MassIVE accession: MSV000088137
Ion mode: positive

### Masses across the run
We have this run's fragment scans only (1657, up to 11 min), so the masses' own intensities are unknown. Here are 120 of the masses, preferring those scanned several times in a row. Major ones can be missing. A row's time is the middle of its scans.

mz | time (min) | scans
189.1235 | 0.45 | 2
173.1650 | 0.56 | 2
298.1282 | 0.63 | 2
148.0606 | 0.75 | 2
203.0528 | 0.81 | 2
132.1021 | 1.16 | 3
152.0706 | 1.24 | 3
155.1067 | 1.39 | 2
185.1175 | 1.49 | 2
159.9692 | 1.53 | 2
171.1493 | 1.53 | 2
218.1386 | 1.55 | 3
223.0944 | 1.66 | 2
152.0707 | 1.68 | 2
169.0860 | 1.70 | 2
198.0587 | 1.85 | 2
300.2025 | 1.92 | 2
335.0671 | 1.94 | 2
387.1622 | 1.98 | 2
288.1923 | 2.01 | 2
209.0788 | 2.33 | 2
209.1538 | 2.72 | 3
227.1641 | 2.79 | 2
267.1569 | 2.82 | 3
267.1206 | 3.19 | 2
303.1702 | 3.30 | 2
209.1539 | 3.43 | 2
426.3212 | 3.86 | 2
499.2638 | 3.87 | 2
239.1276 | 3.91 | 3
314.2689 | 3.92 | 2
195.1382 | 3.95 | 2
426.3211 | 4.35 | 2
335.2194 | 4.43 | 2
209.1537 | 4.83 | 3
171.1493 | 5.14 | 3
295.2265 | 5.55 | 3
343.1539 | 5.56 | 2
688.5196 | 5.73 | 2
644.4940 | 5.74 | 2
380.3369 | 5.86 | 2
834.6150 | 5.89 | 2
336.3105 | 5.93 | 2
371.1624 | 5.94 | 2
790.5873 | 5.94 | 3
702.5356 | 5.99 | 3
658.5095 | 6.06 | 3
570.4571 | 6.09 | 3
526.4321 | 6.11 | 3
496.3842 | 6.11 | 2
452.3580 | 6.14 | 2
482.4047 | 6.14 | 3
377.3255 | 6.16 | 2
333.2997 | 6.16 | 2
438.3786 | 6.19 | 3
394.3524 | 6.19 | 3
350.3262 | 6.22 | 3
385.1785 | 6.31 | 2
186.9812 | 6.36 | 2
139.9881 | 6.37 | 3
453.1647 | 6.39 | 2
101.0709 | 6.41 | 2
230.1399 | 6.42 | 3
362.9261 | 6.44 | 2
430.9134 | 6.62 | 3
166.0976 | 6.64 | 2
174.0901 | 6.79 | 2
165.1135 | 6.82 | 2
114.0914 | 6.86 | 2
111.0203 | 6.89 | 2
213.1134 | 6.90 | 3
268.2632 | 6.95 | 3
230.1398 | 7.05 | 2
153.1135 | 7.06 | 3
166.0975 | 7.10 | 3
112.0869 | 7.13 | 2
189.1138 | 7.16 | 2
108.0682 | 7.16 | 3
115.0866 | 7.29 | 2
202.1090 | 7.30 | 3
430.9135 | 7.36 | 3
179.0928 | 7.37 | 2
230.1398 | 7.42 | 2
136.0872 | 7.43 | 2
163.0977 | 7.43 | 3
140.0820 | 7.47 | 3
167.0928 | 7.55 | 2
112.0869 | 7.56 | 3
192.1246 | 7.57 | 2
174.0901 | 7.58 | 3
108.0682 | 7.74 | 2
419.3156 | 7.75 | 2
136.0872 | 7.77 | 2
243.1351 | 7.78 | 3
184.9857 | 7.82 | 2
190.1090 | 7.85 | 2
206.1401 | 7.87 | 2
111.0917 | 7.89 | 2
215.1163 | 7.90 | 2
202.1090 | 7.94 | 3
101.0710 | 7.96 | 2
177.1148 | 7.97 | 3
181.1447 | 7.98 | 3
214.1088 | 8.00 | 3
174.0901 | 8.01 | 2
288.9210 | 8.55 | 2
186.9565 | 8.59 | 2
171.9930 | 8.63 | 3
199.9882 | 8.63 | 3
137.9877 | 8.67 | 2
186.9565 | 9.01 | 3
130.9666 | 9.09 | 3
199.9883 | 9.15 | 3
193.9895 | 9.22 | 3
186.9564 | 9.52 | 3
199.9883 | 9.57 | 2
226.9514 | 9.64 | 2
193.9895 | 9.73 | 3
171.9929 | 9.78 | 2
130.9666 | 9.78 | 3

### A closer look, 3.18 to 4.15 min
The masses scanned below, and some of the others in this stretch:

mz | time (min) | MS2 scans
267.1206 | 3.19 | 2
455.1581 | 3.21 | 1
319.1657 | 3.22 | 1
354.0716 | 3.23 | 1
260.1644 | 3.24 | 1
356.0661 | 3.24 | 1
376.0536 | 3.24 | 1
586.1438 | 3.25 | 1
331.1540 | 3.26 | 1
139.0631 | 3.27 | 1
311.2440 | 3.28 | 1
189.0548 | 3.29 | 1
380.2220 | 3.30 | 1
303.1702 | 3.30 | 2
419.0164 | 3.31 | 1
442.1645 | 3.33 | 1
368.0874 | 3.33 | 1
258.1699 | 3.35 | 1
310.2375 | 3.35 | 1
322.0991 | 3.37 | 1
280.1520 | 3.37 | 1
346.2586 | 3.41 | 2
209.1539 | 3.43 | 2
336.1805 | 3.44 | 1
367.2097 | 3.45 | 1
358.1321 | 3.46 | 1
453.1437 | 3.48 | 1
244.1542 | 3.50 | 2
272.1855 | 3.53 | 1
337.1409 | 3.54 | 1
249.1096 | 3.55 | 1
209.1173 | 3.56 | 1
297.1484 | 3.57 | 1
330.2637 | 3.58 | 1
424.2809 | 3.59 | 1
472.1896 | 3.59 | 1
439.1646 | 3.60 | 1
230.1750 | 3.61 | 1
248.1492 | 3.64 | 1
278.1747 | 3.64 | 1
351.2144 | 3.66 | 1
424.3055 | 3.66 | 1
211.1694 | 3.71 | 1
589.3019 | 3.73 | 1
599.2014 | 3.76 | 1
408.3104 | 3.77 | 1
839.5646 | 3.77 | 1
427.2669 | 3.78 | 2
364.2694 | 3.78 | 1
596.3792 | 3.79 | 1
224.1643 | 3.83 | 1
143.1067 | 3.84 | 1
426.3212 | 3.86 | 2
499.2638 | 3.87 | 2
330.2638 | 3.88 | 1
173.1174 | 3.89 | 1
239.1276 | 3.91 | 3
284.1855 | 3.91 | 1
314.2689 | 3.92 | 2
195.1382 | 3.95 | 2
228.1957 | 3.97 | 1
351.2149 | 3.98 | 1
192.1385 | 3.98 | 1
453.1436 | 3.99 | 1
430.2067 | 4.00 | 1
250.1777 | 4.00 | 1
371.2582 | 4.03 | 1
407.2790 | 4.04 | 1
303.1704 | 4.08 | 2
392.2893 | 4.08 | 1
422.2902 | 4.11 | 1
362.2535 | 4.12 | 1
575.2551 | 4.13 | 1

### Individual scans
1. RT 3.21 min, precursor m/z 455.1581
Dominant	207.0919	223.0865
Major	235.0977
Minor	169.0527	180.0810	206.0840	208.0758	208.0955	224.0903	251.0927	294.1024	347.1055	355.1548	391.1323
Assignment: Likely formula C22H23ClN6O3 ([M+H]+, ion C22H24ClN6O3+). Class: Azoles.
Peak formulas, by exact mass:
- 355.1548: C22H19N4O+
- 347.1055: C20H16ClN4+
- 294.1024: C20H12N3+
- 251.0927: C14H11N4O+
- 235.0977: C14H11N4+
- 223.0865: C14H11N2O+
- 208.0758: C14H10NO+
- 207.0919: C14H11N2+
- 180.0810: C13H10N+
- 169.0527: C8H10ClN2+

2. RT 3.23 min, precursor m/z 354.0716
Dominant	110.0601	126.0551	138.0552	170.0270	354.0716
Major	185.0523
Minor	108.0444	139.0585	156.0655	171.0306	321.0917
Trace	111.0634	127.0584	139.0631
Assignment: [M+H]+ of C15H13F2N3O3S. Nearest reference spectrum 4'-O-Demethyl pantoprazole sulfide, COc1c(CSc2nc3ccc(OC(F)F)cc3[nH]2)[nH]ccc1=O; the fit is partial, so an isomer is as likely.
Peak formulas, by exact mass:
- 354.0716: C15H14F2N3O3S+ precursor
- 185.0523: C8H7F2N2O+
- 170.0270: C7H8NO2S+
- 126.0551: C6H8NO2+
- 110.0601: C6H8NO+
- 108.0444: C6H6NO+

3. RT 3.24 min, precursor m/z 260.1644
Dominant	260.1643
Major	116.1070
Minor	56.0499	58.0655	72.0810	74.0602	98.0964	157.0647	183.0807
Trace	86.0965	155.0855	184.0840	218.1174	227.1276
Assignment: Likely formula C16H21NO2 ([M+H]+, ion C16H22NO2+). Class: Naphthalenes.
Peak formulas, by exact mass:
- 260.1643: C16H22NO2+ precursor
- 218.1174: C13H16NO2+ (C3H6 lost)
- 183.0807: C13H11O+
- 157.0647: C11H9O+
- 155.0855: C12H11+
- 116.1070: C6H14NO+
- 98.0964: C6H12N+
- 86.0965: C5H12N+
- 74.0602: C3H8NO+
- 72.0810: C4H10N+
- 58.0655: C3H8N+
- 56.0499: C3H6N+

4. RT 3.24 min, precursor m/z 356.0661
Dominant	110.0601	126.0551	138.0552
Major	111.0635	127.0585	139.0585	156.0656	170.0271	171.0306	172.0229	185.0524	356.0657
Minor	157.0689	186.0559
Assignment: Fragments with one fitting formula: 156.0656 C7H10NO3+, 138.0552 C7H8NO2+, 126.0551 C6H8NO2+, 110.0601 C6H8NO+. No confident formula. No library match.

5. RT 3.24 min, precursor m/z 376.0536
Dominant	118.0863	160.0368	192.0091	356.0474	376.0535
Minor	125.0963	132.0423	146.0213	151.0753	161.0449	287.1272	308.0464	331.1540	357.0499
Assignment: Elutes with scan 2, and the two masses fit one molecule, C15H13F2N3O3S, as [M+H]+ there and [M+Na]+ here. So this ion is probably C15H13F2N3NaO3S+.
Peak formulas, by exact mass:
- 376.0535: C15H13F2N3NaO3S+ precursor
- 356.0474: C15H12FN3NaO3S+ (HF lost)
- 308.0464: C14H11N3NaO2S+ (CH2F2O lost)
- 160.0368: C7H7NNaO2+
- 151.0753: C9H11O2+
- 146.0213: C6H5NNaO2+

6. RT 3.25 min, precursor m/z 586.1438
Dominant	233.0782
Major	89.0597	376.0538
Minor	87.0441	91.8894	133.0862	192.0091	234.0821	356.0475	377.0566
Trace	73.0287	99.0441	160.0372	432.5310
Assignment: Fragments with one fitting formula: 133.0862 C6H13O3+, 89.0597 C4H9O2+, 87.0441 C4H7O2+. Possible markers: 133.0862 (polyethylene glycol unit), 89.0597 (polyethylene glycol unit). No confident formula. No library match.

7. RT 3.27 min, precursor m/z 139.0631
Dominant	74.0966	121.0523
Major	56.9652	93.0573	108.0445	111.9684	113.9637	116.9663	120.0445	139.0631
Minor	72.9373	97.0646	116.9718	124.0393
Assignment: Neutral losses: H2O to 121.0523, CH2O2 to 93.0573. Fragments with one fitting formula: 124.0393 C6H6NO2+, 108.0445 C6H6NO+, 97.0646 C6H9O+, 74.0966 C4H12N+. No confident formula. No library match.

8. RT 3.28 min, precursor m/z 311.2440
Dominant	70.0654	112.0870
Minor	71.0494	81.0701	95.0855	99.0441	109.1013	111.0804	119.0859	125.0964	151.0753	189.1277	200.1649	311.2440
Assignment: Tentative formulas, best first: C16H31N4O2+ 0.56. Under C16H31N4O2+: fragment formulas: 200.1649 C11H22NO2+, 189.1277 C13H17O+, 151.0753 C9H11O2+, 125.0964 C8H13O+, 119.0859 C9H11+, 112.0870 C5H10N3+, 111.0804 C7H11O+, 109.1013 C8H13+, 99.0441 C5H7O2+, 95.0855 C7H11+, 81.0701 C6H9+, 71.0494 C4H7O+, 70.0654 C4H8N+. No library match.

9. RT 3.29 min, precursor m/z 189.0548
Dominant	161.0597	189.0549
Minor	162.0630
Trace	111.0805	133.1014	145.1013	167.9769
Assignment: Composition C11H9O3+; not identified further. Class: Naphthalenes.
Peak formulas, by exact mass:
- 189.0549: C11H9O3+ precursor
- 161.0597: C10H9O2+ (CO lost)
Possible structures for C11H8O3 [M+H]+ (probability):
- 4-Methoxy-1,2-naphthoquinone, COC1=CC(=O)C(=O)c2ccccc21 (0.18)
- 2-Methoxy-1,4-naphthoquinone, COC1=CC(=O)c2ccccc2C1=O (0.11)
- none of these (0.71)

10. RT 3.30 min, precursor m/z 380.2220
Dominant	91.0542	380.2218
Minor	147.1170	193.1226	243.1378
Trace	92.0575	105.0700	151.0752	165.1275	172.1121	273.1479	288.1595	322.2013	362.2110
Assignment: C24H29NO3, [M+H]+: donepezil or an isomer (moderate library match). c1cccc(CN2CCC(CC3Cc4cc(OC)c(OC)cc4C3=O)CC2)c1. Belongs to Piperidines.
Peak formulas, by exact mass:
- 380.2218: C24H30NO3+ precursor
- 362.2110: C24H28NO2+ (H2O lost)
- 288.1595: C17H22NO3+ (C7H8 lost)
- 273.1479: C17H21O3+
- 243.1378: C16H19O2+
- 172.1121: C12H14N+
- 151.0752: C9H11O2+
- 105.0700: C8H9+
- 91.0542: C7H7+

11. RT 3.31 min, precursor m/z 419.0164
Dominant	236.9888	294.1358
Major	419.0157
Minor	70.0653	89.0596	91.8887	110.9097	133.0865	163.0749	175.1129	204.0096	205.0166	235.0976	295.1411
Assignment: Fragments with one fitting formula: 89.0596 C4H9O2+, 70.0653 C4H8N+. No confident formula. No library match.

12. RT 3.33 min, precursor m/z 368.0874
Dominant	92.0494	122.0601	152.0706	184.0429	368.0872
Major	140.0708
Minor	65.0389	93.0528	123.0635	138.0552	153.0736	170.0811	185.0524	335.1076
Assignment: Pantoprazole sulfide, C16H15F2N3O3S, [M+H]+, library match (level 2). SMILES c1cc(OC(F)F)cc2nc(SCc3nccc(OC)c3OC)[nH]c12.
Peak formulas, by exact mass:
- 368.0872: C16H16F2N3O3S+ precursor
- 185.0524: C8H7F2N2O+
- 152.0706: C8H10NO2+
- 122.0601: C7H8NO+
- 92.0494: C6H6N+

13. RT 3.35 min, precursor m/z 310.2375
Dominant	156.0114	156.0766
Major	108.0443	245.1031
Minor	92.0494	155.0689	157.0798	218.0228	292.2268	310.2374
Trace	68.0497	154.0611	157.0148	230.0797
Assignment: Tentative composition C18H32NO3+. Another ion of the same compound would help confirm this.

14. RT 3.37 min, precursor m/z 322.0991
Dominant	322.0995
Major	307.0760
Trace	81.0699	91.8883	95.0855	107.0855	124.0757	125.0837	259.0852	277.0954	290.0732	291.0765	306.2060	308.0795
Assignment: Tentative composition C20H17ClNO+.
Peak formulas, by exact mass:
- 322.0995: C20H17ClNO+ precursor
- 307.0760: C19H14ClNO+•
- 290.0732: C19H13ClN+ (CH4O lost)
- 124.0757: C7H10NO+
- 107.0855: C8H11+
- 95.0855: C7H11+
- 81.0699: C6H9+

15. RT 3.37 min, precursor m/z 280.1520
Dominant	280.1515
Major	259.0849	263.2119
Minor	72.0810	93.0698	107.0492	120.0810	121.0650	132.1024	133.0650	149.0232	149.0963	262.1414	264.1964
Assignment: Likely formula C13H23NO4 ([M+Na]+, ion C13H23NNaO4+). Another ion of the same compound would help confirm this.
Peak formulas, by exact mass:
- 280.1515: C13H23NNaO4+ precursor
- 262.1414: C13H21NNaO3+ (H2O lost)
- 149.0963: C10H13O+
- 133.0650: C9H9O+
- 132.1024: C6H14NO2+
- 121.0650: C8H9O+
- 120.0810: C8H10N+
- 107.0492: C7H7O+
- 93.0698: C7H9+
- 72.0810: C4H10N+

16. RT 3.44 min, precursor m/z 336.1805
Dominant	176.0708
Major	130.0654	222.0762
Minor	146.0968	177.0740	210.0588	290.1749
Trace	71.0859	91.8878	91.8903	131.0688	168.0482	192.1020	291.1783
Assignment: Likely formula C18H25NO5 ([M+H]+, ion C18H26NO5+). Class: Carboxylic acids and derivatives.
Peak formulas, by exact mass:
- 290.1749: C17H24NO3+ (CH2O2 lost)
- 222.0762: C11H12NO4+
- 192.1020: C11H14NO2+
- 176.0708: C10H10NO2+
- 146.0968: C10H12N+
- 130.0654: C9H8N+
- 71.0859: C5H11+
Possible structures for C18H25NO5 [M+H]+ (probability):
- CCCCCC(=O)CC(NC(Cc1ccccc1)C(=O)O)C(=O)O (in silico) (0.17)
- none of these (0.83)

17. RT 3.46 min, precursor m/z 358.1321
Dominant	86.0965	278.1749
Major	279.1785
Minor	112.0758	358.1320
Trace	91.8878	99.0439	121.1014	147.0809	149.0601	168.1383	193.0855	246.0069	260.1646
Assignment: Likely formula C16H23NO6S ([M+H]+, ion C16H24NO6S+).
Peak formulas, by exact mass:
- 358.1320: C16H24NO6S+ precursor
- 278.1749: C16H24NO3+ (SO3 lost)
- 168.1383: C10H18NO+
- 149.0601: C9H9O2+
- 112.0758: C6H10NO+
- 86.0965: C5H12N+
Possible structures for C16H23NO6S [M+H]+ (probability):
- Desmethyltetrahydropiperine sulfate, O=C(CCCCc1ccc(O)c(OS(=O)(=O)O)c1)N1CCCCC1 (0.50)
- O=C(CCCCc1ccc(OS(=O)(=O)O)c(O)c1)N1CCCCC1 (in silico) (0.03)
- none of these (0.47)

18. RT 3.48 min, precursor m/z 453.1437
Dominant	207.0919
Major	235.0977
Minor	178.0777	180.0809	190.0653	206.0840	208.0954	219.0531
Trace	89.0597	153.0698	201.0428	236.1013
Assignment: Composition C22H22ClN6O3+; not identified further.
Peak formulas, by exact mass:
- 235.0977: C14H11N4+
- 219.0531: C8H12ClN2O3+
- 207.0919: C14H11N2+
- 190.0653: C14H8N+
- 180.0809: C13H10N+

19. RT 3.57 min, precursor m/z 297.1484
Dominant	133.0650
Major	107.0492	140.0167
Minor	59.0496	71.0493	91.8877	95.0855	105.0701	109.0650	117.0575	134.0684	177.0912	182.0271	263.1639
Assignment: Likely formula C19H20O3 ([M+H]+, ion C19H21O3+).
Peak formulas, by exact mass:
- 177.0912: C11H13O2+
- 133.0650: C9H9O+
- 109.0650: C7H9O+
- 107.0492: C7H7O+
- 105.0701: C8H9+
- 95.0855: C7H11+
- 71.0493: C4H7O+
- 59.0496: C3H7O+

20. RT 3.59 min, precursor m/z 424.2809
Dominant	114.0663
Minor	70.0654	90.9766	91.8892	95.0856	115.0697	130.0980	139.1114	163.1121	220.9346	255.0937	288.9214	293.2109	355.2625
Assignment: Fragments with one fitting formula: 163.1121 C11H15O+, 139.1114 C9H15O+, 130.0980 C5H12N3O+, 114.0663 C4H8N3O+, 95.0856 C7H11+, 70.0654 C4H8N+. Tentative formulas, best first: C22H38N3O5+ 0.25. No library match.

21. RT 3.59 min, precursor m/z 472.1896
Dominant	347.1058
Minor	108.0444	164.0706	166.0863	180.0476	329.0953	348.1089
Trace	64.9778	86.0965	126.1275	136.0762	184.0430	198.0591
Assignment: Fragments with one fitting formula: 166.0863 C9H12NO2+, 108.0444 C6H6NO+. No confident formula. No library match.

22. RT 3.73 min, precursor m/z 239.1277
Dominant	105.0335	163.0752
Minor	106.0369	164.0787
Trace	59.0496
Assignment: Likely formula C13H18O4 ([M+H]+, ion C13H19O4+). Class: Benzene and substituted derivatives.
Peak formulas, by exact mass:
- 163.0752: C10H11O2+ (C3H8O2 lost)
- 105.0335: C7H5O+

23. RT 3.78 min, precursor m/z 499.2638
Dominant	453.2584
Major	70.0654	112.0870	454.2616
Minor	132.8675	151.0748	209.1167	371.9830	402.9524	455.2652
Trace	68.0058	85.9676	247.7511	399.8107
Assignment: Level 4: C26H32F2N6O2 | [M+H]+.
Peak formulas, by exact mass:
- 453.2584: C25H31F2N6+ (CH2O2 lost)
- 112.0870: C5H10N3+
- 70.0654: C4H8N+

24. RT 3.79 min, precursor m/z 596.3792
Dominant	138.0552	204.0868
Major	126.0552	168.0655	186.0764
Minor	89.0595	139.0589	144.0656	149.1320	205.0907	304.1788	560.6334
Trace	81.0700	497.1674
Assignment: [M+H]+ of C32H53NO9; a weak lead is CC(=O)NC1C(OC2CC3C4CCC(C(C)CCC(=O)O)C4(C)CCC3C3(C)CCC(O)CC23)OC(CO)C(O)C1O or something close to it. Class: Steroids and steroid derivatives.
Peak formulas, by exact mass:
- 204.0868: C8H14NO5+
- 186.0764: C8H12NO4+
- 168.0655: C8H10NO3+
- 149.1320: C11H17+
- 144.0656: C6H10NO3+
- 138.0552: C7H8NO2+
- 126.0552: C6H8NO2+
- 81.0700: C6H9+
Possible structures for C32H53NO9 [M+H]+ (probability):
- CC(=O)NC1C(OC2CC3C4CCC(C(C)CCC(=O)O)C4(C)CCC3C3(C)CCC(O)CC23)OC(CO)C(O)C1O (0.11)
- CC(=O)NC1C(OC2CCC3(C)C(C2)CC(O)C2C3CCC3(C)C(C(C)CCC(=O)O)CCC23)OC(CO)C(O)C1O (0.08)
- CC(=O)NC1C(OC2CC3CC(O)CCC3(C)C3CCC4(C)C(C(C)CCC(=O)O)CCC4C23)OC(CO)C(O)C1O (0.05)
- CC(=O)NC1C(OC2CCC3(C)C(CCC4C3CC(O)C3(C)C(C(C)CCC(=O)O)CCC43)C2)OC(CO)C(O)C1O (0.05)
- CC(=O)NC1C(OC2CCC3(C)C(C2)C(O)CC2C4CCC(C(C)CCC(=O)O)C4(C)CCC23)OC(CO)C(O)C1O (0.04)
- none of these (0.67)

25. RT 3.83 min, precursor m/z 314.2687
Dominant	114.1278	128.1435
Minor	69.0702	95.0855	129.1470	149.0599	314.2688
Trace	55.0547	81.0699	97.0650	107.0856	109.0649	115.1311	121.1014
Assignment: Composition C18H36NO3+; not identified further.
Peak formulas, by exact mass:
- 314.2688: C18H36NO3+ precursor
- 128.1435: C8H18N+
- 121.1014: C9H13+
- 114.1278: C7H16N+
- 95.0855: C7H11+
- 69.0702: C5H9+

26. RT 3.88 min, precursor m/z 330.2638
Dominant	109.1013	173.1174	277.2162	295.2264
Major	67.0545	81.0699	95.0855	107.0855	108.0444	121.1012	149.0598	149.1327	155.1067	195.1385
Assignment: Composition C18H36NO4+; not identified further.
Peak formulas, by exact mass:
- 295.2264: C18H31O3+ (H2O + NH3 lost)
- 277.2162: C18H29O2+ (2 H2O + NH3 lost)
- 173.1174: C9H17O3+
- 155.1067: C9H15O2+
- 149.1327: C11H17+
- 149.0598: C9H9O2+
- 121.1012: C9H13+
- 109.1013: C8H13+
- 107.0855: C8H11+
- 95.0855: C7H11+
- 81.0699: C6H9+
- 67.0545: C5H7+

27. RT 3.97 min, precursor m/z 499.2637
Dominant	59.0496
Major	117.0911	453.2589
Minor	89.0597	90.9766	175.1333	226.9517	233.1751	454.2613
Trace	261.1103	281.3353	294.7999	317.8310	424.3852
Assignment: Neutral losses: CH2O2 to 453.2589. Fragments with one fitting formula: 117.0911 C6H13O2+, 89.0597 C4H9O2+, 59.0496 C3H7O+. Tentative formulas, best first: C24H39N2O9+ 0.34. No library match.

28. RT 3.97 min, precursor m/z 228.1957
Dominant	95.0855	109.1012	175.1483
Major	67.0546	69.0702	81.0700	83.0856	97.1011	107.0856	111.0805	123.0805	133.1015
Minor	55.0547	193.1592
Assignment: Composition C13H26NO2+; not identified further. Class: Fatty Acyls.
Peak formulas, by exact mass:
- 193.1592: C13H21O+ (H2O + NH3 lost)
- 175.1483: C13H19+ (2 H2O + NH3 lost)
- 133.1015: C10H13+
- 123.0805: C8H11O+
- 111.0805: C7H11O+
- 109.1012: C8H13+
- 107.0856: C8H11+
- 97.1011: C7H13+
- 95.0855: C7H11+
- 83.0856: C6H11+
- 81.0700: C6H9+
- 69.0702: C5H9+
- 67.0546: C5H7+
- 55.0547: C4H7+

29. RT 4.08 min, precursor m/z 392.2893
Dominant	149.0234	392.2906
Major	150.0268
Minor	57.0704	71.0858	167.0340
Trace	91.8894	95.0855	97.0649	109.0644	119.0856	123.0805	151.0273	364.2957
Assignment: Fragments with one fitting formula: 71.0858 C5H11+, 57.0704 C4H9+. No confident formula. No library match.

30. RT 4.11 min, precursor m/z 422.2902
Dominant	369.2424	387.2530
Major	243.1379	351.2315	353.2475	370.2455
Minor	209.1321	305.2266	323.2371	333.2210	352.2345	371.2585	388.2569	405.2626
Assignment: [M+NH4]+ of C24H36O5; a weak lead is 3a-7,12-diketo-cholanic-acid, CC(CCC(=O)O)C1CCC2C3C(=O)CC4CC(O)CCC4(C)C3CC(=O)C12C or something close to it. Class: Steroids and steroid derivatives.
Peak formulas, by exact mass:
- 405.2626: C24H37O5+ (NH3 lost)
- 387.2530: C24H35O4+ (H2O + NH3 lost)
- 369.2424: C24H33O3+ (2 H2O + NH3 lost)
- 351.2315: C24H31O2+
- 333.2210: C24H29O+
- 323.2371: C23H31O+
- 305.2266: C23H29+
- 209.1321: C16H17+
Possible structures for C24H36O5 [M+NH4]+ (probability):
- 3a-7,12-diketo-cholanic-acid, CC(CCC(=O)O)C1CCC2C3C(=O)CC4CC(O)CCC4(C)C3CC(=O)C12C (0.44)
- none of these (0.56)

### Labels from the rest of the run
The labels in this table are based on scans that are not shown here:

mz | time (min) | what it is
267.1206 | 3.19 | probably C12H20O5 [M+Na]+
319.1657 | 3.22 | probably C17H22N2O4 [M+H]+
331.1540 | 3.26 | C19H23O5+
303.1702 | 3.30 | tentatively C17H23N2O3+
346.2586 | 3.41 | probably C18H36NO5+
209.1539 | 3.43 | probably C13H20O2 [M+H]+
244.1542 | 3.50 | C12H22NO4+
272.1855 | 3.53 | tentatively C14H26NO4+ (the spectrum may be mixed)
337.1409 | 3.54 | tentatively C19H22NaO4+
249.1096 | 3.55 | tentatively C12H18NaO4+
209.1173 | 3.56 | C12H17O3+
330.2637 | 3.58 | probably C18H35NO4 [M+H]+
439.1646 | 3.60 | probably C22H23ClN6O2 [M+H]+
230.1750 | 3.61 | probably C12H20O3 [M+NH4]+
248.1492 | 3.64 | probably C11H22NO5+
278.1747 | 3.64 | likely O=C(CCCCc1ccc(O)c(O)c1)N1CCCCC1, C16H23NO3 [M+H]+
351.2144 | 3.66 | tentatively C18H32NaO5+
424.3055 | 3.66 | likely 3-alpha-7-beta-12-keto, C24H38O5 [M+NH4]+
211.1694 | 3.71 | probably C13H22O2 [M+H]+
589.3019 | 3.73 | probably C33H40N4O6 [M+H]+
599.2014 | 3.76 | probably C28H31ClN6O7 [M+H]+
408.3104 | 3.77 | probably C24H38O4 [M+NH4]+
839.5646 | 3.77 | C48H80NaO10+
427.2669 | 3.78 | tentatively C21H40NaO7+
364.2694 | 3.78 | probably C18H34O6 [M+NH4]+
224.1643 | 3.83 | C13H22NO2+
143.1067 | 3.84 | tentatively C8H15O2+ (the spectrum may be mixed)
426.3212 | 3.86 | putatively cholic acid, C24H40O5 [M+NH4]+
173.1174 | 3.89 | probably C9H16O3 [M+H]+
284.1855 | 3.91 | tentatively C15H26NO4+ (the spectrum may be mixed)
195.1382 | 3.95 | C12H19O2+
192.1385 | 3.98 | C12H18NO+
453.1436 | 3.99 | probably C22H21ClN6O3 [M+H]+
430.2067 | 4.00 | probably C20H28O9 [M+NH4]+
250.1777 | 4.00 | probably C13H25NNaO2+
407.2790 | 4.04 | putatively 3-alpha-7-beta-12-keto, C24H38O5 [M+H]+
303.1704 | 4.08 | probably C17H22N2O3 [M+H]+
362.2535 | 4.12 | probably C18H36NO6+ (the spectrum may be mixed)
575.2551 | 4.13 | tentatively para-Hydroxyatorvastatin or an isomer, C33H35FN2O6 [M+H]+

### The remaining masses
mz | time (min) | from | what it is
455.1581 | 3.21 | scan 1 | probably C22H23ClN6O3 [M+H]+
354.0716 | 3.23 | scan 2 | tentatively 4'-O-Demethyl pantoprazole sulfide or an isomer, C15H13F2N3O3S [M+H]+
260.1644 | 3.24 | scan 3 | probably C16H21NO2 [M+H]+
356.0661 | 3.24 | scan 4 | not assigned
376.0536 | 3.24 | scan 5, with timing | probably [M+Na]+ of the molecule that gives 354.0716 (tentatively 4'-O-Demethyl pantoprazole sulfide or an isomer)
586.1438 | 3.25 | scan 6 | not assigned
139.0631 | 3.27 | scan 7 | not assigned
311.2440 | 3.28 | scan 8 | not assigned
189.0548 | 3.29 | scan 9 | C11H9O3+
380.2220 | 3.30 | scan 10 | tentatively donepezil or an isomer, C24H29NO3 [M+H]+
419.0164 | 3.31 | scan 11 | not assigned
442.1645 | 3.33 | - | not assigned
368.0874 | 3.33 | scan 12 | putatively Pantoprazole sulfide, C16H15F2N3O3S [M+H]+
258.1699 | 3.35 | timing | probably [M+H]+ of the molecule that gives 280.1520 (C13H23NO4)
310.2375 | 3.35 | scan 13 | tentatively C18H32NO3+
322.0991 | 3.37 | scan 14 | tentatively C20H17ClNO+
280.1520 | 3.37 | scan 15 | probably C13H23NO4 [M+Na]+
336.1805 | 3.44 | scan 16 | probably C18H25NO5 [M+H]+
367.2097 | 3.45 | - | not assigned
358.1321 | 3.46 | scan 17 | probably C16H23NO6S [M+H]+
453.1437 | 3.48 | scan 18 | C22H22ClN6O3+
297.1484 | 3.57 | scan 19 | probably C19H20O3 [M+H]+
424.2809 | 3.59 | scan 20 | not assigned
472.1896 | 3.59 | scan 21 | not assigned
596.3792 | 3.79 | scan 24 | tentatively CC(=O)NC1C(OC2CC3C4CCC(C(C)CCC(=O)O)C4(C)CCC3C3(C)CCC(O)CC23)OC(CO)C(O)C1O or an isomer, C32H53NO9 [M+H]+
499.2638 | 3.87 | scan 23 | probably C26H32F2N6O2 [M+H]+
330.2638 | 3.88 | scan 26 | C18H36NO4+
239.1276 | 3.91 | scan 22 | probably C13H18O4 [M+H]+
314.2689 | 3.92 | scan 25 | C18H36NO3+
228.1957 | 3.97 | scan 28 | C13H26NO2+
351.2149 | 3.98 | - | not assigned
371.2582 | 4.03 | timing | probably [M+H-2H2O]+ of the molecule that gives 407.2790 (putatively 3-alpha-7-beta-12-keto)
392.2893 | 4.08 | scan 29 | not assigned
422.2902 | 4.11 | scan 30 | tentatively 3a-7,12-diketo-cholanic-acid or an isomer, C24H36O5 [M+NH4]+

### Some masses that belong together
- At 3.23 min, 2 masses probably come from one molecule, tentatively 4'-O-Demethyl pantoprazole sulfide or an isomer (C15H13F2N3O3S): 354.0716 [M+H]+ and 376.0536 [M+Na]+.
- At 3.37 min, 2 masses probably come from one molecule, C13H23NO4: 280.1520 [M+Na]+ and 258.1699 [M+H]+.
- At 4.04 min, 2 masses probably come from one molecule, putatively 3-alpha-7-beta-12-keto (C24H38O5): 407.2790 [M+H]+ and 371.2582 [M+H-2H2O]+.